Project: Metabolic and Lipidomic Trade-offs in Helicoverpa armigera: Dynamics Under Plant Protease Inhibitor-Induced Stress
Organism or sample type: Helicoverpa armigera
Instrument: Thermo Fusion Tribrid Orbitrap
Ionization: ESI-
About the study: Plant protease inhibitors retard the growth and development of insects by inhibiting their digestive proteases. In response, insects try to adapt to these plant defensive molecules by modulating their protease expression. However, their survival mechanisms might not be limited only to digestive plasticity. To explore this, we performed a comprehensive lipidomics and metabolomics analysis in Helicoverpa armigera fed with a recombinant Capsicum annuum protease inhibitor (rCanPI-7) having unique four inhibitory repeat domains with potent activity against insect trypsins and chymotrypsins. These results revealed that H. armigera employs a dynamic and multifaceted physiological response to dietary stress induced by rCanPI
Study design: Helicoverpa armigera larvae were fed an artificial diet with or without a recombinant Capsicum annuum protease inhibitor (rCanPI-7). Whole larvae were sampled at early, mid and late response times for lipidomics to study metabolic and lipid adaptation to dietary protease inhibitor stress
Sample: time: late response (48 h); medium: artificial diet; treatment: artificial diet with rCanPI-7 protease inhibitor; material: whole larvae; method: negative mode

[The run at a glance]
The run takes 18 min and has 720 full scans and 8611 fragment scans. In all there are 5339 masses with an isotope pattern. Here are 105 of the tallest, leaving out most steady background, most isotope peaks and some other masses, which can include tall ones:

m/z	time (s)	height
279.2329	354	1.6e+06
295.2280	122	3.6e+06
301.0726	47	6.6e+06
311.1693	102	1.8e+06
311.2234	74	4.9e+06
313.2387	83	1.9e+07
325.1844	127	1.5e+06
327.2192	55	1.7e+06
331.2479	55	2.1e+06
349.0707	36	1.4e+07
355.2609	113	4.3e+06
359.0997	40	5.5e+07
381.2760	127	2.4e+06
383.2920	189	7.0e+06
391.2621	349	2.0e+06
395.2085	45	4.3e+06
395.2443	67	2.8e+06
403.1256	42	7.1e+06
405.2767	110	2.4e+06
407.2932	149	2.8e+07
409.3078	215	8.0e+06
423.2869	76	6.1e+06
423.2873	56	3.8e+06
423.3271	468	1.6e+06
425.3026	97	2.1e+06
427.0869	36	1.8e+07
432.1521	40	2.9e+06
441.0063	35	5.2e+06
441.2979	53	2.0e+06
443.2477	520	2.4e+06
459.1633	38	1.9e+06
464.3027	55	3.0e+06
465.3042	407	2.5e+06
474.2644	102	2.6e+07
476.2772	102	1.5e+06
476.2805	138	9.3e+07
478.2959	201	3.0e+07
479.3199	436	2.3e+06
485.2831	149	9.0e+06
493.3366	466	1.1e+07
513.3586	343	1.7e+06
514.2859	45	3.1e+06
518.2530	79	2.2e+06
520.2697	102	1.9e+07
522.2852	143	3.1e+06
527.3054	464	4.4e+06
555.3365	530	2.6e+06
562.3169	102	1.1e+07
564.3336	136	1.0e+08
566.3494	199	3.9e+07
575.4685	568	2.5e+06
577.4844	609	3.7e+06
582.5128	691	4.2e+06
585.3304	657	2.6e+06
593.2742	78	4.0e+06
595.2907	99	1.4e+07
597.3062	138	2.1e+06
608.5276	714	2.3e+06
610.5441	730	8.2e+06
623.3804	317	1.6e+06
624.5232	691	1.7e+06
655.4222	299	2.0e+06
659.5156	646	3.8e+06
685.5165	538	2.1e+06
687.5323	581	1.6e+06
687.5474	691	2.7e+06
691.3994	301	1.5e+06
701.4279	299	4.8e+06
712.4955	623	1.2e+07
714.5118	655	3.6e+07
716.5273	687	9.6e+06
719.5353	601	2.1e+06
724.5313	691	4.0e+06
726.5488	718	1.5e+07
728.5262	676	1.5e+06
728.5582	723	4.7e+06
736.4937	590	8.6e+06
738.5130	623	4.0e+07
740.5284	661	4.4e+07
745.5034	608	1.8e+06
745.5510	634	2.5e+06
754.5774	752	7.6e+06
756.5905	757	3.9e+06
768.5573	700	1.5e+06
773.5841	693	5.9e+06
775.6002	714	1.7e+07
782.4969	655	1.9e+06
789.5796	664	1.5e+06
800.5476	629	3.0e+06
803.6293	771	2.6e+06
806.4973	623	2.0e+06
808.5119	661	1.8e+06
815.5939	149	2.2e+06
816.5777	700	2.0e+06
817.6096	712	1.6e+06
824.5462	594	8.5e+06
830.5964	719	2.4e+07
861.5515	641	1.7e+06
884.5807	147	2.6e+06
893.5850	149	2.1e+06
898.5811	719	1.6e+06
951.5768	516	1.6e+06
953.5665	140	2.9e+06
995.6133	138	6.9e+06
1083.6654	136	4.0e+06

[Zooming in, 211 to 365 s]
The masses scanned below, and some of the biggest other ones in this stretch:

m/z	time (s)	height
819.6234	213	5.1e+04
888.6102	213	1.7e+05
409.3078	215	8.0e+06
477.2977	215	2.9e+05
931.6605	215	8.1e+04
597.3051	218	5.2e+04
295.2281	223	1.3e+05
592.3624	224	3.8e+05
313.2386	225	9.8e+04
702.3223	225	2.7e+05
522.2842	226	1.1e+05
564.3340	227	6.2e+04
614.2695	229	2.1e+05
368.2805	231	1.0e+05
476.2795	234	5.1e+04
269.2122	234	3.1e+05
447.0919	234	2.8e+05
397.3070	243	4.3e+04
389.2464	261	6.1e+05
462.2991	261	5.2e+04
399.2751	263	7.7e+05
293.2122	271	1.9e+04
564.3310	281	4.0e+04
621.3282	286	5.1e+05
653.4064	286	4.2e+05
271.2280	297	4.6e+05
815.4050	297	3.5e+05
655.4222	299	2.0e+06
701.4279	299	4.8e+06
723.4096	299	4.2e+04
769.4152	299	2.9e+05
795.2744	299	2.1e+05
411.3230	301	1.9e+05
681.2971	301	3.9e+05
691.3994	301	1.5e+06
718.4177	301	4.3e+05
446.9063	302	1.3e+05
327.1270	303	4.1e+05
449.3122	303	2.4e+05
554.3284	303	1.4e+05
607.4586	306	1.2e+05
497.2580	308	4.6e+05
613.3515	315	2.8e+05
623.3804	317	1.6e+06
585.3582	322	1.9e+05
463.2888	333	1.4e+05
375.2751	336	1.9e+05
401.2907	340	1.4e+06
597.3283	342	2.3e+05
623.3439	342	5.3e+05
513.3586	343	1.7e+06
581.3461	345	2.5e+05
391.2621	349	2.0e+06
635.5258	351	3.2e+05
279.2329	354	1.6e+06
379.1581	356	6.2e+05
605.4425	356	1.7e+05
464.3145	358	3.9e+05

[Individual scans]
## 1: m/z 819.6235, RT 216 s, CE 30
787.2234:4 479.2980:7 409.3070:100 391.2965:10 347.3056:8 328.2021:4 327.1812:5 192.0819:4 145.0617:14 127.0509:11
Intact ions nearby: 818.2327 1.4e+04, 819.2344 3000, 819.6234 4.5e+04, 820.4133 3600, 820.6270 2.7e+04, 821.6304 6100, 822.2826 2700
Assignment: Best ion formula, uncertain: C46H83N4O8-. Confidence 0.88. Likely class: Carboxylic acids and derivatives. Another ion of the same compound would help confirm this.
Peaks:
  127.0509 = C5H7N2O2-
  145.0617 = C5H9N2O3-
  192.0819 = C14H10N-
  328.2021 = C19H26N3O2-
  347.3056 = C22H39N2O-
  391.2965 = C23H39N2O3-
  409.3070 = C23H41N2O4-
  479.2980 = C27H43O7-

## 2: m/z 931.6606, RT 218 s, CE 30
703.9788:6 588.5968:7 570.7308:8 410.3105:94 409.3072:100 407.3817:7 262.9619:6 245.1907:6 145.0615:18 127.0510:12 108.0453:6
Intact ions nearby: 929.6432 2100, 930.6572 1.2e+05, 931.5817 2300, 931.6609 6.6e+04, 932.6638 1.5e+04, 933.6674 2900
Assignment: Unassigned.

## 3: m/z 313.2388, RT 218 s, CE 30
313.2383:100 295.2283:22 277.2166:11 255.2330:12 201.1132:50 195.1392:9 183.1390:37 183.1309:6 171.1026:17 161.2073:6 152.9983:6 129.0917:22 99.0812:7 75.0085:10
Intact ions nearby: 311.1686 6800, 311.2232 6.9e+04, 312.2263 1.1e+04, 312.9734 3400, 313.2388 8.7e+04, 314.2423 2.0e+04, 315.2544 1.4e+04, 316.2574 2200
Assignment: Likely formula C18H34O4 ([M-H]-, ion C18H33O4-). Confidence 0.96. Likely class: Fatty Acyls.
Peaks:
  75.0085 = C2H3O3-
  99.0812 = C6H11O-
  129.0917 = C7H13O2-
  171.1026 = C9H15O3-
  183.1390 = C11H19O2-
  195.1392 = C12H19O2-
  201.1132 = C10H17O4-
  255.2330 = C16H31O2- (loss of C2H2O2)
  277.2166 = C18H29O2- (loss of 2 H2O)
  295.2283 = C18H31O3- (loss of H2O)
  313.2383 = precursor

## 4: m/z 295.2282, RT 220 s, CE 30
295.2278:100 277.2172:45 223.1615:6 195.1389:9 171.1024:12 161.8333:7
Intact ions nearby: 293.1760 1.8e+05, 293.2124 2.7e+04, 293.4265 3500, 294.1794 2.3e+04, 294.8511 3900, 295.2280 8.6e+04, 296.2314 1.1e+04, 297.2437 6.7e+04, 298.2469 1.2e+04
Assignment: Composition C18H31O3-; not identified further. Confidence 1.00.
Peaks:
  171.1024 = C9H15O3-
  195.1389 = C12H19O2-
  277.2172 = C18H29O2- (loss of H2O)
  295.2278 = precursor

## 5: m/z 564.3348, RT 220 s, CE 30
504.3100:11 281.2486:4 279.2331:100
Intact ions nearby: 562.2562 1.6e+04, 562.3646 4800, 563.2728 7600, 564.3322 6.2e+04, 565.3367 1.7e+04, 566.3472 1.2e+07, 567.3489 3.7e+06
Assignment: Fragments are those of a lysophosphatidylcholine. Mass fits LPC 18:2, C26H50NO7P, as [M+HCOO]-.
Peaks:
  279.2331 = C18H31O2-
  281.2486 = C18H33O2-
  504.3100 = C25H47NO7P- (loss of C2H4O2)

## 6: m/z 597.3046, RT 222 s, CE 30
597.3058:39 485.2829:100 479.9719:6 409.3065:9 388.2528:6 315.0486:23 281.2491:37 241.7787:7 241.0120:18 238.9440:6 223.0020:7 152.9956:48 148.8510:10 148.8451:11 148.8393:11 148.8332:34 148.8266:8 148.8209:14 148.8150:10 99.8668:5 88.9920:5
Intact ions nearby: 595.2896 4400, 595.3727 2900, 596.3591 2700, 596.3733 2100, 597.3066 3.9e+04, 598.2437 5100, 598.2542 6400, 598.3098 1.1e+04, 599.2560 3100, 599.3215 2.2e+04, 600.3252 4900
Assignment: LPI 18:1, C27H51O12P, [M-H]-; lysophosphatidylinositol by its class-specific fragments.
Peaks:
  152.9956 = C3H6O5P-
  223.0020 = C6H8O7P-
  241.0120 = C6H10O8P-
  281.2491 = C18H33O2-
  315.0486 = C9H16O10P-
  409.3065 = C21H46O5P-
  597.3058 = precursor

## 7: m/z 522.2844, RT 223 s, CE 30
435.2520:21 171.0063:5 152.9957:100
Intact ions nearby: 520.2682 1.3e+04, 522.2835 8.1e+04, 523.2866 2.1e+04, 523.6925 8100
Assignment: Composition C24H45NO9P-; not identified further. Confidence 1.00.
Peaks:
  152.9957 = C3H6O5P-
  171.0063 = C3H8O6P-
  435.2520 = C21H40O7P- (loss of C3H5NO2)

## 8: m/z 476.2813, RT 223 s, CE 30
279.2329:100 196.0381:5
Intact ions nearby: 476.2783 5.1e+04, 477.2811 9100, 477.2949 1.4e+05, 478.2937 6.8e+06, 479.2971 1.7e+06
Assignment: Fragments are those of a lysophosphatidylethanolamine. Mass fits LPE 18:2, C23H44NO7P, as [M-H]-.
Peaks:
  196.0381 = C5H11NO5P-
  279.2329 = C18H31O2-

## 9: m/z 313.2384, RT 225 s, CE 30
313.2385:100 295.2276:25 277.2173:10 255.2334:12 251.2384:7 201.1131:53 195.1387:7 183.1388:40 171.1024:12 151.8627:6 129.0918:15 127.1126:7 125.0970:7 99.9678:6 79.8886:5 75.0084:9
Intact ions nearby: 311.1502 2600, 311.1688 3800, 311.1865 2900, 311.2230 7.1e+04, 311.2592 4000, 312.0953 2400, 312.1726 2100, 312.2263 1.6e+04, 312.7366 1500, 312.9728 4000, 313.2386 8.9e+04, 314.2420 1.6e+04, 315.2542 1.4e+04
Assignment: Likely formula C18H34O4 ([M-H]-, ion C18H33O4-). Confidence 0.96.
Peaks:
  75.0084 = C2H3O3-
  125.0970 = C8H13O-
  127.1126 = C8H15O-
  129.0918 = C7H13O2-
  171.1024 = C9H15O3-
  183.1388 = C11H19O2-
  195.1387 = C12H19O2-
  201.1131 = C10H17O4-
  251.2384 = C17H31O- (loss of CH2O3)
  255.2334 = C16H31O2- (loss of C2H2O2)
  277.2173 = C18H29O2- (loss of 2 H2O)
  295.2276 = C18H31O3- (loss of H2O)
  313.2385 = precursor

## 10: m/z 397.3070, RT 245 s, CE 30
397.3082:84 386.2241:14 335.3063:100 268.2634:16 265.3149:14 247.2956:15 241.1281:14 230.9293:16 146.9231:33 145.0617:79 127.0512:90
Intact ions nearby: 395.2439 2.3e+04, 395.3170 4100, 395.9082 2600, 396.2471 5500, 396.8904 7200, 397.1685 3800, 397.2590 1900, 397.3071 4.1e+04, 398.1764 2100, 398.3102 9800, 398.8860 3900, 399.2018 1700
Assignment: Composition C22H41N2O4-; not identified further. Confidence 0.96.
Peaks:
  127.0512 = C5H7N2O2-
  145.0617 = C5H9N2O3-
  268.2634 = C17H34NO-
  335.3063 = C21H39N2O- (loss of CH2O3)
  397.3082 = precursor

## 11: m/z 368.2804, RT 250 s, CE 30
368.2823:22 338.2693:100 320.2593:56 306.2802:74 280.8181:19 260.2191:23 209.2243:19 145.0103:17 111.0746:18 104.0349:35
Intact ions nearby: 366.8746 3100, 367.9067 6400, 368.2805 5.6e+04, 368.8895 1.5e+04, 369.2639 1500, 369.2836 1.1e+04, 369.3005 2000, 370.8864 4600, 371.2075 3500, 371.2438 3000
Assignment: Likely formula C21H39NO4 ([M-H]-, ion C21H38NO4-). Confidence 0.91.
Peaks:
  104.0349 = C3H6NO3-
  306.2802 = C20H36NO- (loss of CH2O3)
  320.2593 = C20H34NO2- (loss of CH4O2)
  338.2693 = C20H36NO3- (loss of CH2O)
  368.2823 = precursor

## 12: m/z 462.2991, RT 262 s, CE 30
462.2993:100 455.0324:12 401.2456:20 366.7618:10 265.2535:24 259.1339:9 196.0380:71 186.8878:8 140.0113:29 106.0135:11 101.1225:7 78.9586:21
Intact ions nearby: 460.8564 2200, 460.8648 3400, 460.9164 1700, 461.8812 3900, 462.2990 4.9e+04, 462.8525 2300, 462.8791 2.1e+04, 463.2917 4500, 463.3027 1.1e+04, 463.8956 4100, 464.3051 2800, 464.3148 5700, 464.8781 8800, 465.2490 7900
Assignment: Composition C23H45NO6P-; not identified further. Confidence 0.99.
Peaks:
  78.9586 = O3P-
  140.0113 = C2H7NO4P-
  196.0380 = C5H11NO5P-
  265.2535 = C18H33O-
  401.2456 = C21H38O5P- (loss of C2H7NO)
  462.2993 = precursor

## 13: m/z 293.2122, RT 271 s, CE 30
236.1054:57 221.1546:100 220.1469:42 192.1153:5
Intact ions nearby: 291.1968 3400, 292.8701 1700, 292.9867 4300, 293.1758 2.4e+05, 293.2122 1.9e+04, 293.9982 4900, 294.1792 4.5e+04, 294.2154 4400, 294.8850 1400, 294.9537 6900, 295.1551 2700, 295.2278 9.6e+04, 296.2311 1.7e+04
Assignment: Best ion formula, uncertain: C16H30NaO3-. Another ion of the same compound would help confirm this. The spectrum may be mixed.

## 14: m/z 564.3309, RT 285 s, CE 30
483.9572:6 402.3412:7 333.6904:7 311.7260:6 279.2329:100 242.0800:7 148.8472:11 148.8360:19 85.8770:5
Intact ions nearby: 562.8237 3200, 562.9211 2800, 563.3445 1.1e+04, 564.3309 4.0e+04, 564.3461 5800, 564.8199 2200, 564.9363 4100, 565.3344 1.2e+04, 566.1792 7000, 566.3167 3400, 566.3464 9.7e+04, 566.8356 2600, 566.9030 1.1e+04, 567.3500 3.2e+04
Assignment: Likely formula C26H50NO7P ([M+HCOO]-, ion C27H51NO9P-). Confidence 0.91. Likely class: Glycerophospholipids.
Peaks:
  242.0800 = C7H17NO6P-
  279.2329 = C18H31O2-

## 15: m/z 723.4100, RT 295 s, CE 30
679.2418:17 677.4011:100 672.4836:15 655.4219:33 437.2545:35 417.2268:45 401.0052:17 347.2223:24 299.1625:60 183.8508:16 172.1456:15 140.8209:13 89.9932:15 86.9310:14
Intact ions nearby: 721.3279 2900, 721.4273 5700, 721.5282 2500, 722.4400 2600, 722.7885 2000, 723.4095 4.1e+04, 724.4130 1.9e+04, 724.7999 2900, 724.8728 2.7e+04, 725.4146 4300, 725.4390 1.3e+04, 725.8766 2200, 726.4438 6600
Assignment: Composition C40H60NaO10-; not identified further. Another ion of the same compound would help confirm this. Confidence 0.96.
Peaks:
  299.1625 = C17H24NaO3-
  677.4011 = C39H58NaO8- (loss of CH2O2)

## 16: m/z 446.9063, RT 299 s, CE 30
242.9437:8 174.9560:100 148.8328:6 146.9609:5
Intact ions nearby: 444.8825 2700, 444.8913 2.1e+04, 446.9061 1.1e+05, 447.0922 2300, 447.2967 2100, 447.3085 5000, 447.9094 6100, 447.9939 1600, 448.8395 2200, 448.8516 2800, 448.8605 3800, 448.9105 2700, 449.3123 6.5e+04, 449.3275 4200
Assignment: Likely inorganic or metal-containing ion. Confidence 0.80.

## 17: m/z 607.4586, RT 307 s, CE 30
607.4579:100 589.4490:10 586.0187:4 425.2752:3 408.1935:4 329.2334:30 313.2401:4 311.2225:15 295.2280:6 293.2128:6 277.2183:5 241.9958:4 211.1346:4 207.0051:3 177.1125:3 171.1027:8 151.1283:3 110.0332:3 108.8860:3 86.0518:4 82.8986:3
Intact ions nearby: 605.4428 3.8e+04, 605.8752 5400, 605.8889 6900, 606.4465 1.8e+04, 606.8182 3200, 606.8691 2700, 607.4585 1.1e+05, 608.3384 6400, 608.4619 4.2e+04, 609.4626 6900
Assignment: Likely formula C36H64O7 ([M-H]-, ion C36H63O7-). Confidence 0.90.
Peaks:
  171.1027 = C9H15O3-
  211.1346 = C12H19O3-
  277.2183 = C18H29O2-
  293.2128 = C18H29O3-
  295.2280 = C18H31O3-
  311.2225 = C18H31O4-
  313.2401 = C18H33O4-
  329.2334 = C18H33O5-
  589.4490 = C36H61O6- (loss of H2O)
  607.4579 = precursor

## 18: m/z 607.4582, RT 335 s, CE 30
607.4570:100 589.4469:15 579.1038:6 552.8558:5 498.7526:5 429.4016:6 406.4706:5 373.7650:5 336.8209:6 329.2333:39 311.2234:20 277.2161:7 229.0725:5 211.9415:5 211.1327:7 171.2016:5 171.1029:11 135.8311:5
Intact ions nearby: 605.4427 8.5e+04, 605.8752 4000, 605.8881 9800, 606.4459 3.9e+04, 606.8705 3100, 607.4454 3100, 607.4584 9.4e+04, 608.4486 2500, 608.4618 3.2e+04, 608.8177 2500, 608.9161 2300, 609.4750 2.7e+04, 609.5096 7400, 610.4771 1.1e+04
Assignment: Best ion formula, uncertain: C36H63O7-. Confidence 0.67.
Peaks:
  171.1029 = C9H15O3-
  211.1327 = C12H19O3-
  229.0725 = C10H13O6-
  277.2161 = C18H29O2-
  311.2234 = C18H31O4-
  329.2333 = C18H33O5-
  589.4469 = C36H61O6- (loss of H2O)
  607.4570 = precursor

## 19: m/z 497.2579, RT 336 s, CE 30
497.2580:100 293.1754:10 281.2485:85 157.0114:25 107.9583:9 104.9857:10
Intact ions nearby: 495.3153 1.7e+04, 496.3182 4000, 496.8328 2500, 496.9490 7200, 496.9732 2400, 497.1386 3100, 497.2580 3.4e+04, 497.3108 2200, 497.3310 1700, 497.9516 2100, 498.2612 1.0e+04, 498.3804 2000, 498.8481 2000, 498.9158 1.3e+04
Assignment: Likely formula C26H42O7S ([M-H]-, ion C26H41O7S-). A better scan would help confirm this. Confidence 0.82.
Peaks:
  281.2485 = C18H33O2-
  293.1754 = C17H25O4-
  497.2580 = precursor

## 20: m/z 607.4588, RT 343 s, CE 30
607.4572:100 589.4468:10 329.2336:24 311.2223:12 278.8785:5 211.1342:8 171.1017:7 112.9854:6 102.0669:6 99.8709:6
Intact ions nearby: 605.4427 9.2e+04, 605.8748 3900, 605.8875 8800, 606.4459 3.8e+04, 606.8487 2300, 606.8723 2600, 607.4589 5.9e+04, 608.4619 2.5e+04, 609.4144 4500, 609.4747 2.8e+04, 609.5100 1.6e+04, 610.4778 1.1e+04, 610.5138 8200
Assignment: Likely formula C36H64O7 ([M-H]-, ion C36H63O7-). Confidence 0.89.
Peaks:
  171.1017 = C9H15O3-
  211.1342 = C12H19O3-
  311.2223 = C18H31O4-
  329.2336 = C18H33O5-
  589.4468 = C36H61O6- (loss of H2O)
  607.4572 = precursor

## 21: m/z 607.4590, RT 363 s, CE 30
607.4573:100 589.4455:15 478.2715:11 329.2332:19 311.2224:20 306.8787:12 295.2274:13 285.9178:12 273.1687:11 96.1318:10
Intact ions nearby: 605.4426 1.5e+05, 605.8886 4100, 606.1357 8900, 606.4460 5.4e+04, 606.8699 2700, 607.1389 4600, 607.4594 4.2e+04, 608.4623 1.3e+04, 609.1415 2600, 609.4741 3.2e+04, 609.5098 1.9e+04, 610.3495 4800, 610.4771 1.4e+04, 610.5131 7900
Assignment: Best ion formula, uncertain: C36H63O7-. Confidence 0.51.
Peaks:
  295.2274 = C18H31O3-
  311.2224 = C18H31O4-
  329.2332 = C18H33O5-
  589.4455 = C36H61O6- (loss of H2O)
  607.4573 = precursor
Structure candidates for C36H64O7 [M-H]-, most likely first:
  CCCCCCCCCCC(O)C1CCC(C2CCC(C(O)CCCC(O)CCCCCCCC3=CC(C)OC3=O)O2)O1, p=0.19
  CCCCCCCCCCCCC1OCOC(CCCCC(O)CCCCCC(O)CC2=CC(C)OC2=O)C2CCC1O2, p=0.05
  CCCCCCCCCC(O)C1CCC(C2CCC(C(O)CCCCCCCCCCC(O)CC3=CC(C)OC3=O)O2)O1, p=0.03
  not listed, p=0.73

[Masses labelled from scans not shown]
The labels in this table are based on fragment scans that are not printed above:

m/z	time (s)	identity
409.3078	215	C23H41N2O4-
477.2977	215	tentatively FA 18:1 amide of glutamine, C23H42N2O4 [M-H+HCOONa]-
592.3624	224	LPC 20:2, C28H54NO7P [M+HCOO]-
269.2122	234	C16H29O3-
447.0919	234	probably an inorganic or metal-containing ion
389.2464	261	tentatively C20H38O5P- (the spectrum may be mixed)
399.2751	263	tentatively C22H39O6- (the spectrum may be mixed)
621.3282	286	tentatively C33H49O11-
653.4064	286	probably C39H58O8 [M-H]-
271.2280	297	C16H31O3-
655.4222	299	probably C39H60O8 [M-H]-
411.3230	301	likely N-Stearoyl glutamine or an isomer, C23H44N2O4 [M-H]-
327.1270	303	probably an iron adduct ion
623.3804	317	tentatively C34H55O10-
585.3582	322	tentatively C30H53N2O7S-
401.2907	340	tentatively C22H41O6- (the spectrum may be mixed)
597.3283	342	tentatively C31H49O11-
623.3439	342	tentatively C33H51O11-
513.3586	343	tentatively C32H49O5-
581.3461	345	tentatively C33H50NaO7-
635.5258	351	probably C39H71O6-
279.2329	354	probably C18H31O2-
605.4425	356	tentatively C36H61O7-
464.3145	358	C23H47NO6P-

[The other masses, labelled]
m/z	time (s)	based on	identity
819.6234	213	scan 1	tentatively C46H83N4O8-
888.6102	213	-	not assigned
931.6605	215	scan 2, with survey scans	probably an isotope peak of 930.6572
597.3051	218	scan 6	LPI 18:1, C27H51O12P [M-H]-
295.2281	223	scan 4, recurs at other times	C18H31O3- (perhaps background, or a peak's tail)
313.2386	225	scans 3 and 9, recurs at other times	probably C18H34O4 [M-H]- (perhaps background, or a peak's tail)
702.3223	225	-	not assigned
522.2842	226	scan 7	C24H45NO9P-
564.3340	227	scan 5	LPC 18:2, C26H50NO7P [M+HCOO]-
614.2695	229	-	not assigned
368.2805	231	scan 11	probably C21H39NO4 [M-H]-
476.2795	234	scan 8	LPE 18:2, C23H44NO7P [M-H]-
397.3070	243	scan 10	C22H41N2O4-
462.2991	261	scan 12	C23H45NO6P-
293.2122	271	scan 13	tentatively C16H30NaO3- (the spectrum may be mixed)
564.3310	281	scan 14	probably C26H50NO7P [M+HCOO]-
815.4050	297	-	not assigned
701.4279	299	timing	probably [M+HCOO]- of the molecule that gives 655.4222 (C39H60O8)
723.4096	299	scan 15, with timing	probably [M-H+HCOONa]- of the molecule that gives 655.4222 (C39H60O8)
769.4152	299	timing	probably [M+CF3COO]- of the molecule that gives 655.4222 (C39H60O8)
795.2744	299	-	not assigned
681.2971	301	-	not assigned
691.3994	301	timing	probably [M+Cl]- of the molecule that gives 655.4222 (C39H60O8)
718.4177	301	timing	probably [M+NO3]- of the molecule that gives 655.4222 (C39H60O8)
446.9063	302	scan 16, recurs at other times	probably an inorganic or metal-containing ion (perhaps background, or a peak's tail)
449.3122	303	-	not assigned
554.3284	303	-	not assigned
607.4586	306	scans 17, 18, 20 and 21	probably C36H64O7 [M-H]-
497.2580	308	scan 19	probably C26H42O7S [M-H]-
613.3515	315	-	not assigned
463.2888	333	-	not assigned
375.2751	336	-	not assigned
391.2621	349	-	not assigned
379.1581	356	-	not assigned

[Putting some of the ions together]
- At 299 s, 6 masses probably come from one molecule, C39H60O8: 655.4222 [M-H]-, 701.4279 [M+HCOO]-, 691.3994 [M+Cl]-, 718.4177 [M+NO3]-, 723.4096 [M-H+HCOONa]- and 769.4152 [M+CF3COO]-.